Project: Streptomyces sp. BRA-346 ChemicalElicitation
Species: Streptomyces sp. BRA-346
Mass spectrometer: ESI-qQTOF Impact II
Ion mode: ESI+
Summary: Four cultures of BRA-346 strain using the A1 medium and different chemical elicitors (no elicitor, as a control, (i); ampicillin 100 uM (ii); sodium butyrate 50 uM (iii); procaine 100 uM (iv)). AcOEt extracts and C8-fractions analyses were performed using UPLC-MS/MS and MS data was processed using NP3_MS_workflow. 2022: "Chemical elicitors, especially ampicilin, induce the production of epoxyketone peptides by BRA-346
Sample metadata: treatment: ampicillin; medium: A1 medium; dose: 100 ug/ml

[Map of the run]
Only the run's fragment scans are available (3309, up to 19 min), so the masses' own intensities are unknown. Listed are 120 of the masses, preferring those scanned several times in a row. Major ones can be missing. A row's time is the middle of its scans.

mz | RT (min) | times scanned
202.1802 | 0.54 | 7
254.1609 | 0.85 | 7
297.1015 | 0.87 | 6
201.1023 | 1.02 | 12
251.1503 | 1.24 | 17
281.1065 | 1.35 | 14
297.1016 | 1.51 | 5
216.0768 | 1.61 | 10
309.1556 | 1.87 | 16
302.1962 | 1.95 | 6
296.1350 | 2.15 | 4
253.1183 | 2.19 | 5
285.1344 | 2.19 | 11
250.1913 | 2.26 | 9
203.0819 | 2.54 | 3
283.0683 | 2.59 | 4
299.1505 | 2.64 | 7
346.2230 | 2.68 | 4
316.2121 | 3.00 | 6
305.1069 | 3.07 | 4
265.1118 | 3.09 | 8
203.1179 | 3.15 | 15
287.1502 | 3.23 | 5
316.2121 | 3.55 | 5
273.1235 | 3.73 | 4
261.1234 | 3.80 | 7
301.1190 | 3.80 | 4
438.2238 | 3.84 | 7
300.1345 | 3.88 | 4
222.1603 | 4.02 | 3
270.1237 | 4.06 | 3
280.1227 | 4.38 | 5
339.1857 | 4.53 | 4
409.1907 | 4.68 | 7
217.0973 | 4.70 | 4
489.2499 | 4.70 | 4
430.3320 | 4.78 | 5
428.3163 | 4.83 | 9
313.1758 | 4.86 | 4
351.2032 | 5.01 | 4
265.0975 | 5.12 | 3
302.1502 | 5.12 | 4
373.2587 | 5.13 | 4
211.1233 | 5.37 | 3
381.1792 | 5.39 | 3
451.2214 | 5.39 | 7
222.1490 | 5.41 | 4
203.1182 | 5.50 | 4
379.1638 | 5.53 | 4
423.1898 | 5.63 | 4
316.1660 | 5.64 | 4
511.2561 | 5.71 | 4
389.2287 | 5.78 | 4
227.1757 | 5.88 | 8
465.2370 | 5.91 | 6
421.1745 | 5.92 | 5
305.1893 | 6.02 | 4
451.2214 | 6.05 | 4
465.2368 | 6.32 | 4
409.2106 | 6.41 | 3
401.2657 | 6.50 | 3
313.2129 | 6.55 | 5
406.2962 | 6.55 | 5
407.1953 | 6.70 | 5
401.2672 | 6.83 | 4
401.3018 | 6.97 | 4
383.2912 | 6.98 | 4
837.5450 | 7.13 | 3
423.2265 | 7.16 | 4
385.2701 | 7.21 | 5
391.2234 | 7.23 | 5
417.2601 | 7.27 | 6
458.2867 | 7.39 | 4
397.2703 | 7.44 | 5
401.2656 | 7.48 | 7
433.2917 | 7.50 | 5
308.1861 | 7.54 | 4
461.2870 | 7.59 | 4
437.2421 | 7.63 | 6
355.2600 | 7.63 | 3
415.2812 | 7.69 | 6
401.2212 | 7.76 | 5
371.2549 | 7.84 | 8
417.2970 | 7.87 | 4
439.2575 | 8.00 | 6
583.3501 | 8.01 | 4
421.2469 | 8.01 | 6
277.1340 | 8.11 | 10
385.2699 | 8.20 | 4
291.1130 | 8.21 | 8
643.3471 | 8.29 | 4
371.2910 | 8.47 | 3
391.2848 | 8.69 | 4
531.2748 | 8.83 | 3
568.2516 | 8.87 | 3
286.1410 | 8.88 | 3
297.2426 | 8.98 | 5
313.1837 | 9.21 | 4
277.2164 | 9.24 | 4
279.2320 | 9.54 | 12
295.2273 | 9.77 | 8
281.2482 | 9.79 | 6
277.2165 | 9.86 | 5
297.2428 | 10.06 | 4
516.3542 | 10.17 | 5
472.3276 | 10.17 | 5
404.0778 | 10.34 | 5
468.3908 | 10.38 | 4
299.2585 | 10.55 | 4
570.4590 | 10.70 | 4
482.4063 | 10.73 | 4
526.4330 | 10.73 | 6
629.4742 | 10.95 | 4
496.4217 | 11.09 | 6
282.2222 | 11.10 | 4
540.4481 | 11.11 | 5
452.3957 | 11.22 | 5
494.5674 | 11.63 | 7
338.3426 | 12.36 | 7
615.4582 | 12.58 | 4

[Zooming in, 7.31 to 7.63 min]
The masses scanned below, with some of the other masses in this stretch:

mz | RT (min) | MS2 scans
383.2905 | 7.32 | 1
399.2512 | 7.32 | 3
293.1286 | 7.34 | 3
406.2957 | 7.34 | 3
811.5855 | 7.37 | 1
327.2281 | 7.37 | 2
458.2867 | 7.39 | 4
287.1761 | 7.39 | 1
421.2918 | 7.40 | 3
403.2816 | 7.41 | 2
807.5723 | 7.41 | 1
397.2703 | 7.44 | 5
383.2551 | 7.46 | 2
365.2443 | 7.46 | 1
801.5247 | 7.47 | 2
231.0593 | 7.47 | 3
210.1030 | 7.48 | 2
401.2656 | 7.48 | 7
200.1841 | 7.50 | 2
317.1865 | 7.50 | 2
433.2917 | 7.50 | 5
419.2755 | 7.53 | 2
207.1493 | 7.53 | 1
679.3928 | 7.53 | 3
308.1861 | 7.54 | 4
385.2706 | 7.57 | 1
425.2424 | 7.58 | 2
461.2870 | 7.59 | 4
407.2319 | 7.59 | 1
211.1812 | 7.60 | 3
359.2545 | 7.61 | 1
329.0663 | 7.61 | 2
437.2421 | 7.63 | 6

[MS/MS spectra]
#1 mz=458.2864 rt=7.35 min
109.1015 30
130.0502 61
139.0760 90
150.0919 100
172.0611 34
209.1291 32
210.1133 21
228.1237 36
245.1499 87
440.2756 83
Likely formula C22H39N3O7 ([M+H]+, ion C22H40N3O7+).
Fragment ions:
109.1015 = C8H13+
130.0502 = C5H8NO3+
139.0760 = C8H11O2+
150.0919 = C9H12NO+
172.0611 = C7H10NO4+
209.1291 = C11H17N2O2+
210.1133 = C11H16NO3+
228.1237 = C11H18NO4+
245.1499 = C11H21N2O4+
440.2756 = C22H38N3O6+ (loss of H2O)

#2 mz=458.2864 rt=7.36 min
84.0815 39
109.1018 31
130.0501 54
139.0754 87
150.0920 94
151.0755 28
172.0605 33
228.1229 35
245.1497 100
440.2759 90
Likely formula C22H39N3O7 ([M+H]+, ion C22H40N3O7+).
Fragment ions:
84.0815 = C5H10N+
109.1018 = C8H13+
130.0501 = C5H8NO3+
139.0754 = C8H11O2+
150.0920 = C9H12NO+
151.0755 = C9H11O2+
172.0605 = C7H10NO4+
228.1229 = C11H18NO4+
245.1497 = C11H21N2O4+
440.2759 = C22H38N3O6+ (loss of H2O)

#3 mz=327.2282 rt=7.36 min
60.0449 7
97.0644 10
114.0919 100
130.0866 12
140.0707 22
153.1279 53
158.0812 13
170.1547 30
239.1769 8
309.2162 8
Ion formula C17H31N2O4+; adduct and structure open.
Fragment ions:
60.0449 = C2H6NO+
97.0644 = C6H9O+
114.0919 = C6H12NO+
130.0866 = C6H12NO2+
140.0707 = C7H10NO2+
153.1279 = C10H17O+
158.0812 = C7H12NO3+
170.1547 = C10H20NO+
239.1769 = C13H23N2O2+ (loss of C4H8O2)

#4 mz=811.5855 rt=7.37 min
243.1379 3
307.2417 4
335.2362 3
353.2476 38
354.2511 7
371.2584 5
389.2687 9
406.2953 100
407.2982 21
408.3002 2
Ion formula probably C48H79N2O8+.
Fragment ions:
353.2476 = C24H33O2+
371.2584 = C24H35O3+
389.2687 = C24H37O4+
406.2953 = C24H40NO4+

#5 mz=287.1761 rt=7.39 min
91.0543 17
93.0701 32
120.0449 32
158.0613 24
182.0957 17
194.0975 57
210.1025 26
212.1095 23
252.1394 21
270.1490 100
Likely formula C17H22N2O2 ([M+H]+, ion C17H23N2O2+).
Fragment ions:
91.0543 = C7H7+
93.0701 = C7H9+
120.0449 = C7H6NO+
158.0613 = C10H8NO+
194.0975 = C14H12N+
252.1394 = C17H18NO+ (loss of H2O + NH3)
270.1490 = C17H20NO2+ (loss of NH3)

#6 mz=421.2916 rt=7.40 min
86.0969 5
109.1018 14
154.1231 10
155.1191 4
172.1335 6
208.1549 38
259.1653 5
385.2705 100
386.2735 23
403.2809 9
Likely formula C20H40N2O7 ([M+H]+, ion C20H41N2O7+).
Fragment ions:
86.0969 = C5H12N+
109.1018 = C8H13+
154.1231 = C9H16NO+
155.1191 = C8H15N2O+
172.1335 = C9H18NO2+
208.1549 = C9H22NO4+
259.1653 = C12H23N2O4+
385.2705 = C20H37N2O5+ (loss of 2 H2O)
403.2809 = C20H39N2O6+ (loss of H2O)

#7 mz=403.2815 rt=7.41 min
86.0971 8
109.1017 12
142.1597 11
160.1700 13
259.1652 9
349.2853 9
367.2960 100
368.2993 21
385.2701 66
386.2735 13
Ion formula C20H39N2O6+; adduct and structure open. A better scan would help confirm this. Much of the strong signal is not assigned to this ion.

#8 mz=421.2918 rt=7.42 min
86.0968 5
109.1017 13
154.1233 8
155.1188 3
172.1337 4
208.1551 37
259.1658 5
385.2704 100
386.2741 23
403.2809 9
Likely formula C20H40N2O7 ([M+H]+, ion C20H41N2O7+).
Fragment ions:
86.0968 = C5H12N+
109.1017 = C8H13+
154.1233 = C9H16NO+
208.1551 = C9H22NO4+
259.1658 = C12H23N2O4+
385.2704 = C20H37N2O5+ (loss of 2 H2O)
403.2809 = C20H39N2O6+ (loss of H2O)

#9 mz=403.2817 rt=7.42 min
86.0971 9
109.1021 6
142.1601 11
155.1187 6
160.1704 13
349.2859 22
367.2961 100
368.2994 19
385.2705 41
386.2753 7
Ion formula probably C20H39N2O6+. A better scan would help confirm this. Much of the strong signal is not assigned to this ion.

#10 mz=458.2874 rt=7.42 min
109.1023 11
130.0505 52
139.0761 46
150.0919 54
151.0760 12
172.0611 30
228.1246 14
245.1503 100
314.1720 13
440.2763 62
Likely formula C22H39N3O7 ([M+H]+, ion C22H40N3O7+).
Fragment ions:
109.1023 = C8H13+
130.0505 = C5H8NO3+
139.0761 = C8H11O2+
150.0919 = C9H12NO+
151.0760 = C9H11O2+
172.0611 = C7H10NO4+
228.1246 = C11H18NO4+
245.1503 = C11H21N2O4+
314.1720 = C14H24N3O5+
440.2763 = C22H38N3O6+ (loss of H2O)

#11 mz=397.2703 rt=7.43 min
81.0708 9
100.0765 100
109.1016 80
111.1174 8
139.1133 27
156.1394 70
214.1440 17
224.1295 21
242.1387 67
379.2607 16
Ion formula C21H37N2O5+; adduct and structure open.
Fragment ions:
81.0708 = C6H9+
100.0765 = C5H10NO+
109.1016 = C8H13+
111.1174 = C8H15+
139.1133 = C9H15O+
156.1394 = C9H18NO+
214.1440 = C11H20NO3+
224.1295 = C12H18NO3+
242.1387 = C12H20NO4+
379.2607 = C21H35N2O4+ (loss of H2O)

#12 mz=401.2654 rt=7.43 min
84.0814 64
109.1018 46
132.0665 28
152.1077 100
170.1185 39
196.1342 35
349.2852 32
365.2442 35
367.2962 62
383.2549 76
Ion formula C20H37N2O6+; adduct and structure open.
Fragment ions:
84.0814 = C5H10N+
109.1018 = C8H13+
132.0665 = C5H10NO3+
152.1077 = C9H14NO+
170.1185 = C9H16NO2+
196.1342 = C11H18NO2+
365.2442 = C20H33N2O4+ (loss of 2 H2O)
383.2549 = C20H35N2O5+ (loss of H2O)

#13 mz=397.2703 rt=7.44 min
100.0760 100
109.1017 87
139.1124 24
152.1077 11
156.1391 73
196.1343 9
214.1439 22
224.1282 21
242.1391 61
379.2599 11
Ion formula C21H37N2O5+; adduct and structure open.
Fragment ions:
100.0760 = C5H10NO+
109.1017 = C8H13+
139.1124 = C9H15O+
152.1077 = C9H14NO+
156.1391 = C9H18NO+
196.1343 = C11H18NO2+
214.1439 = C11H20NO3+
224.1282 = C12H18NO3+
242.1391 = C12H20NO4+
379.2599 = C21H35N2O4+ (loss of H2O)

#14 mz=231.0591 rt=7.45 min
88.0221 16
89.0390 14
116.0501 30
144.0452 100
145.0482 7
Tentatively 3-(4,5-dihydro-1,3-thiazole-2-carbonyl)-1H-indole, O=C(C1=NCCS1)c1c[nH]c2ccccc12 (C12H10N2OS, [M+H]+). Class: Indoles and derivatives.
Fragment ions:
88.0221 = C3H6NS+
89.0390 = C7H5+
116.0501 = C8H6N+
144.0452 = C9H6NO+ (loss of C3H5NS)
Possible structures for C12H10N2OS [M+H]+ (probability):
56% 3-(4,5-dihydro-1,3-thiazole-2-carbonyl)-1H-indole, O=C(C1=NCCS1)c1c[nH]c2ccccc12
44% none of these

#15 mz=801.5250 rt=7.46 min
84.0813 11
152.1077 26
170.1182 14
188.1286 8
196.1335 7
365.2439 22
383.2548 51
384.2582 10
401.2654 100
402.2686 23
Possibly a dimer of the ion at 401.2654. By mass alone: 84.0813 C5H10N+. No formula scored well. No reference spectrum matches.

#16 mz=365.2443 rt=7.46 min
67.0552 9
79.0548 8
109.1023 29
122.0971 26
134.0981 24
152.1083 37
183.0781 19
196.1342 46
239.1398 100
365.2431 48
Likely formula C20H32N2O4 ([M+H]+, ion C20H33N2O4+).
Fragment ions:
67.0552 = C5H7+
79.0548 = C6H7+
109.1023 = C8H13+
122.0971 = C8H12N+
152.1083 = C9H14NO+
183.0781 = C8H11N2O3+
196.1342 = C11H18NO2+
239.1398 = C12H19N2O3+
365.2431 = precursor
Possible structures for C20H32N2O4 [M+H]+ (probability):
43% furomine, CC1(C)OC(C)(C)C(=CNCCNC=C2C(=O)C(C)(C)OC2(C)C)C1=O
5% CC1(C(=O)NCCNC(=O)C2(C)CCC3(C)OC3C2)CCC2(C)OC2C1
4% CC(NC(=O)C1CC2OC2(C)CC1C)NC(=O)C1CC2OC2(C)CC1C
48% none of these

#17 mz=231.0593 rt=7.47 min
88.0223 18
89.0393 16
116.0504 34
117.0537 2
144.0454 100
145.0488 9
Tentatively 3-(4,5-dihydro-1,3-thiazole-2-carbonyl)-1H-indole, O=C(C1=NCCS1)c1c[nH]c2ccccc12 (C12H10N2OS, [M+H]+).
Fragment ions:
88.0223 = C3H6NS+
89.0393 = C7H5+
116.0504 = C8H6N+
144.0454 = C9H6NO+ (loss of C3H5NS)
Possible structures for C12H10N2OS [M+H]+ (probability):
55% 3-(4,5-dihydro-1,3-thiazole-2-carbonyl)-1H-indole, O=C(C1=NCCS1)c1c[nH]c2ccccc12
45% none of these

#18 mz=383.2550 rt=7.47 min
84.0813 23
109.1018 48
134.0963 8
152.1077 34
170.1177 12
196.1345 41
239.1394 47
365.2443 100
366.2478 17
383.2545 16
Ion formula probably C20H35N2O5+.
Fragment ions:
84.0813 = C5H10N+
109.1018 = C8H13+
134.0963 = C9H12N+
152.1077 = C9H14NO+
170.1177 = C9H16NO2+
196.1345 = C11H18NO2+
239.1394 = C12H19N2O3+
365.2443 = C20H33N2O4+ (loss of H2O)
383.2545 = precursor

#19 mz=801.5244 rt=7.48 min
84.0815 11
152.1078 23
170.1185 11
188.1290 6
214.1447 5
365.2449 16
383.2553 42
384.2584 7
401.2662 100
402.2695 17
Ion formula probably C40H73N4O12+. This ion alone may not settle the call.
Fragment ions:
84.0815 = C5H10N+
152.1078 = C9H14NO+
170.1185 = C9H16NO2+
188.1290 = C9H18NO3+
214.1447 = C11H20NO3+
365.2449 = C20H33N2O4+
383.2553 = C20H35N2O5+
401.2662 = C20H37N2O6+

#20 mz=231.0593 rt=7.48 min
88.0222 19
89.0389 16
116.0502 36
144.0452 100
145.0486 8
Tentatively 3-(4,5-dihydro-1,3-thiazole-2-carbonyl)-1H-indole, O=C(C1=NCCS1)c1c[nH]c2ccccc12 (C12H10N2OS, [M+H]+).
Fragment ions:
88.0222 = C3H6NS+
89.0389 = C7H5+
116.0502 = C8H6N+
144.0452 = C9H6NO+ (loss of C3H5NS)
Possible structures for C12H10N2OS [M+H]+ (probability):
55% 3-(4,5-dihydro-1,3-thiazole-2-carbonyl)-1H-indole, O=C(C1=NCCS1)c1c[nH]c2ccccc12
45% none of these

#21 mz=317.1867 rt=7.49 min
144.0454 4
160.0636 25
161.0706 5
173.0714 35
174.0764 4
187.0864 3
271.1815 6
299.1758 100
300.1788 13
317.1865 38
Likely formula C18H24N2O3 ([M+H]+, ion C18H25N2O3+).
Fragment ions:
144.0454 = C9H6NO+
160.0636 = C9H8N2O+•
173.0714 = C10H9N2O+
271.1815 = C17H23N2O+ (loss of CH2O2)
299.1758 = C18H23N2O2+ (loss of H2O)
317.1865 = precursor
Possible structures for C18H24N2O3 [M+H]+ (probability):
20% O=C(O)CCCCCCCCCc1nc2ccccc2c(=O)[nH]1 (in silico)
80% none of these

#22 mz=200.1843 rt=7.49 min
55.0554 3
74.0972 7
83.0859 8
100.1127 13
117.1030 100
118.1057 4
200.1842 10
No formula scored well. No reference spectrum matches.

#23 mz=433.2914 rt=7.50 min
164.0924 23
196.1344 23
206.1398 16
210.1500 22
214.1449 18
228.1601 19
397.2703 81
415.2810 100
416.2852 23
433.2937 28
Ion formula C21H41N2O7+; adduct and structure open.
Fragment ions:
164.0924 = C6H14NO4+
196.1344 = C11H18NO2+
206.1398 = C9H20NO4+
210.1500 = C12H20NO2+
214.1449 = C11H20NO3+
228.1601 = C12H22NO3+
397.2703 = C21H37N2O5+ (loss of 2 H2O)
415.2810 = C21H39N2O6+ (loss of H2O)
433.2937 = precursor

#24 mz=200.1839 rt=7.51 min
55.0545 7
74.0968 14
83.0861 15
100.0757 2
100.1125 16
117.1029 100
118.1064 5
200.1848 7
No formula scored well. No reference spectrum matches.

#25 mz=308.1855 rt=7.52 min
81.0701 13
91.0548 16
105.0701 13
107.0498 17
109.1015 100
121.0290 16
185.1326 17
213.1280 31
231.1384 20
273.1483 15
Ion formula C17H26NO4+; adduct and structure open.
Fragment ions:
81.0701 = C6H9+
91.0548 = C7H7+
105.0701 = C8H9+
107.0498 = C7H7O+
109.1015 = C8H13+
121.0290 = C7H5O2+
185.1326 = C14H17+
213.1280 = C15H17O+
231.1384 = C15H19O2+ (loss of C2H7NO2)
273.1483 = C17H21O3+ (loss of H2O + NH3)

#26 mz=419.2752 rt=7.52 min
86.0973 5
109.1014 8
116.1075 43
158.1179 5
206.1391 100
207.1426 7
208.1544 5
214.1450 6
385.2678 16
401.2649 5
Likely formula C20H38N2O7 ([M+H]+, ion C20H39N2O7+). Class: Carboxylic acids and derivatives.
Fragment ions:
86.0973 = C5H12N+
109.1014 = C8H13+
116.1075 = C6H14NO+
158.1179 = C8H16NO2+
206.1391 = C9H20NO4+
208.1544 = C9H22NO4+
214.1450 = C11H20NO3+
401.2649 = C20H37N2O6+ (loss of H2O)

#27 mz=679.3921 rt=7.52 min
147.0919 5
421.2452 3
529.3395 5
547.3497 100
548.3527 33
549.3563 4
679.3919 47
Neutral losses: C5H8O4 to 547.3497. By mass alone: 147.0919 C9H11N2+. No formula scored well. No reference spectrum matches.

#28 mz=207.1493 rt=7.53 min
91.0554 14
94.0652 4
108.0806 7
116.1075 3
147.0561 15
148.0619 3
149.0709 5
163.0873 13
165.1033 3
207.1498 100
Likely formula C12H18N2O ([M+H]+, ion C12H19N2O+).
Fragment ions:
91.0554 = C7H7+
94.0652 = C6H8N+
108.0806 = C7H10N+ (loss of C5H9NO)
116.1075 = C6H14NO+ (loss of C6H5N)
149.0709 = C8H9N2O+ (loss of C4H10)
163.0873 = C9H11N2O+ (loss of C3H8)
165.1033 = C9H13N2O+ (loss of C3H6)
207.1498 = precursor

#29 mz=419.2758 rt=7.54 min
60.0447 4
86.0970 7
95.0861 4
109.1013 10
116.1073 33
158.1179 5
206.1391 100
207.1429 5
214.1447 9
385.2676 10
Likely formula C20H38N2O7 ([M+H]+, ion C20H39N2O7+).
Fragment ions:
60.0447 = C2H6NO+
86.0970 = C5H12N+
95.0861 = C7H11+
109.1013 = C8H13+
116.1073 = C6H14NO+
158.1179 = C8H16NO2+
206.1391 = C9H20NO4+
214.1447 = C11H20NO3+

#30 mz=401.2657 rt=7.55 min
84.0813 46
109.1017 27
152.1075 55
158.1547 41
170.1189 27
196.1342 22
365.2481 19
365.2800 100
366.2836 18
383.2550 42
Likely formula C20H36N2O6 ([M+H]+, ion C20H37N2O6+). Class: Carboxylic acids and derivatives.
Fragment ions:
84.0813 = C5H10N+
109.1017 = C8H13+
152.1075 = C9H14NO+
158.1547 = C9H20NO+
170.1189 = C9H16NO2+
196.1342 = C11H18NO2+
383.2550 = C20H35N2O5+ (loss of H2O)
Possible structures for C20H36N2O6 [M+H]+ (probability):
19% C=C(C)CC(NC(=O)C(CO)NC(=O)CCCCC(C)C)C(O)C1(CO)CO1 (in silico)
81% none of these

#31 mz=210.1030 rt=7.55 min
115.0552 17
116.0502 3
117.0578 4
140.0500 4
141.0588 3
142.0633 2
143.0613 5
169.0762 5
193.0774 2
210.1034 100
Likely formula C13H11N3 ([M+H]+, ion C13H12N3+).
Fragment ions:
115.0552 = C9H7+ (loss of C4H5N3)
116.0502 = C8H6N+ (loss of C5H6N2)
140.0500 = C10H6N+ (loss of C3H6N2)
141.0588 = C10H7N+•
143.0613 = C9H7N2+ (loss of C4H5N)
169.0762 = C11H9N2+ (loss of C2H3N)
193.0774 = C13H9N2+ (loss of NH3)
210.1034 = precursor

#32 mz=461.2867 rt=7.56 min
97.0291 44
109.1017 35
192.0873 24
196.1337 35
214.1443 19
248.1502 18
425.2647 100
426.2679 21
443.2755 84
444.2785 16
Ion formula probably C22H41N2O8+.
Fragment ions:
97.0291 = C5H5O2+
109.1017 = C8H13+
192.0873 = C7H14NO5+
196.1337 = C11H18NO2+
214.1443 = C11H20NO3+
248.1502 = C11H22NO5+
425.2647 = C22H37N2O6+ (loss of 2 H2O)
443.2755 = C22H39N2O7+ (loss of H2O)

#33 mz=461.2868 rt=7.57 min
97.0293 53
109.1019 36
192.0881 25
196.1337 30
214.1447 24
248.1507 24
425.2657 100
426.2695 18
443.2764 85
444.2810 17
Ion formula probably C22H41N2O8+.
Fragment ions:
97.0293 = C5H5O2+
109.1019 = C8H13+
192.0881 = C7H14NO5+
196.1337 = C11H18NO2+
214.1447 = C11H20NO3+
248.1507 = C11H22NO5+
425.2657 = C22H37N2O6+ (loss of 2 H2O)
443.2764 = C22H39N2O7+ (loss of H2O)

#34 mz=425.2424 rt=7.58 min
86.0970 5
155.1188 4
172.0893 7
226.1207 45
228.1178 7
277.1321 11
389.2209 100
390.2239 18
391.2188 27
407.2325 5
Neutral losses: 2 H2O to 389.2209. By mass alone: 86.0970 C5H12N+. No formula scored well. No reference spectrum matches.

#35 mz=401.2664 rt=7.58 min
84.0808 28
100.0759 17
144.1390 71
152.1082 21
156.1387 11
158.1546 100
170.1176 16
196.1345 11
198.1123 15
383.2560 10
Likely formula C20H36N2O6 ([M+H]+, ion C20H37N2O6+). Class: Carboxylic acids and derivatives. A better scan would help confirm this.
Fragment ions:
84.0808 = C5H10N+
100.0759 = C5H10NO+
144.1390 = C8H18NO+
152.1082 = C9H14NO+
156.1387 = C9H18NO+
158.1546 = C9H20NO+
170.1176 = C9H16NO2+
196.1345 = C11H18NO2+
198.1123 = C10H16NO3+
383.2560 = C20H35N2O5+ (loss of H2O)
Possible structures for C20H36N2O6 [M+H]+ (probability):
17% C=C(C)CC(NC(=O)C(CO)NC(=O)CCCCC(C)C)C(O)C1(CO)CO1 (in silico)
83% none of these

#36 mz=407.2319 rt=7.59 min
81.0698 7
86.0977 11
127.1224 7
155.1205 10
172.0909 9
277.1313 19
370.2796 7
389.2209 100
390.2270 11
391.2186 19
By mass alone: 81.0698 C6H9+. No formula scored well. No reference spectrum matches.

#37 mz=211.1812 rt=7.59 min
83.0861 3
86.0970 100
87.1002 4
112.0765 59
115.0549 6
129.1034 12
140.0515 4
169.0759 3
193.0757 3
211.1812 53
Likely N-cyclohexylpiperidine-1-carboxamide, O=C(NC1CCCCC1)N1CCCCC1 (C12H22N2O, [M+H]+).
Fragment ions:
86.0970 = C5H12N+
112.0765 = C6H10NO+ (loss of C6H13N)
115.0549 = C9H7+
129.1034 = C6H13N2O+ (loss of C6H10)
211.1812 = precursor
Possible structures for C12H22N2O [M+H]+ (probability):
72% N-cyclohexylpiperidine-1-carboxamide, O=C(NC1CCCCC1)N1CCCCC1
28% none of these

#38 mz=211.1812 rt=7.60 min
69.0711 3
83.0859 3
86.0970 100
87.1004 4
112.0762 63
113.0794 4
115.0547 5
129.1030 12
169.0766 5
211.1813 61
Likely N-cyclohexylpiperidine-1-carboxamide, O=C(NC1CCCCC1)N1CCCCC1 (C12H22N2O, [M+H]+).
Fragment ions:
86.0970 = C5H12N+
112.0762 = C6H10NO+ (loss of C6H13N)
115.0547 = C9H7+
129.1030 = C6H13N2O+ (loss of C6H10)
211.1813 = precursor
Possible structures for C12H22N2O [M+H]+ (probability):
72% N-cyclohexylpiperidine-1-carboxamide, O=C(NC1CCCCC1)N1CCCCC1
28% none of these

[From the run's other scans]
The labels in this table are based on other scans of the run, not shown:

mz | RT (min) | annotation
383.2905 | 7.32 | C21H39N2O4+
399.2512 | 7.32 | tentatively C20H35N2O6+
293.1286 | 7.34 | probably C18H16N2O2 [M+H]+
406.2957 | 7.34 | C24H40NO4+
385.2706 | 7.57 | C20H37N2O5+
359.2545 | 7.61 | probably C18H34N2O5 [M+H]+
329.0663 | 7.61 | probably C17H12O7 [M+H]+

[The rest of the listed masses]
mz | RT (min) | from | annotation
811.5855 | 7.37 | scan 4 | tentatively C48H79N2O8+
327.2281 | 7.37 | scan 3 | C17H31N2O4+
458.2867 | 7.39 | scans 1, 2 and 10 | probably C22H39N3O7 [M+H]+
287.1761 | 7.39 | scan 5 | probably C17H22N2O2 [M+H]+
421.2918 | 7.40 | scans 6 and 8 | probably C20H40N2O7 [M+H]+
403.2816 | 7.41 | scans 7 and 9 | probably C20H39N2O6+ (the spectrum may be mixed)
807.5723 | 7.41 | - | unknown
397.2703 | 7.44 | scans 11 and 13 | C21H37N2O5+
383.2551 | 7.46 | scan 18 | tentatively C20H35N2O5+
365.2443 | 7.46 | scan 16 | probably C20H32N2O4 [M+H]+
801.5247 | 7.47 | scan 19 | tentatively C40H73N4O12+
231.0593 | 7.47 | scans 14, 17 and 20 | tentatively 3-(4,5-dihydro-1,3-thiazole-2-carbonyl)-1H-indole, C12H10N2OS [M+H]+
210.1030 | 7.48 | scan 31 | probably C13H11N3 [M+H]+
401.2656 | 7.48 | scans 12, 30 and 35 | probably C20H36N2O6 [M+H]+
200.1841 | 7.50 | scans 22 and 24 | unknown
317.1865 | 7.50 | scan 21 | probably C18H24N2O3 [M+H]+
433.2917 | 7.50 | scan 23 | C21H41N2O7+
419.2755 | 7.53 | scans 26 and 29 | probably C20H38N2O7 [M+H]+
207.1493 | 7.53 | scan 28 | probably C12H18N2O [M+H]+
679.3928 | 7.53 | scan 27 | unknown
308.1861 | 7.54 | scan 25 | C17H26NO4+
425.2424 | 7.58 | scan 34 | unknown
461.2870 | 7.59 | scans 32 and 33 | tentatively C22H41N2O8+
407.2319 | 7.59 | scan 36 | unknown
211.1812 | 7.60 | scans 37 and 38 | likely N-cyclohexylpiperidine-1-carboxamide, C12H22N2O [M+H]+, usually a lab contaminant
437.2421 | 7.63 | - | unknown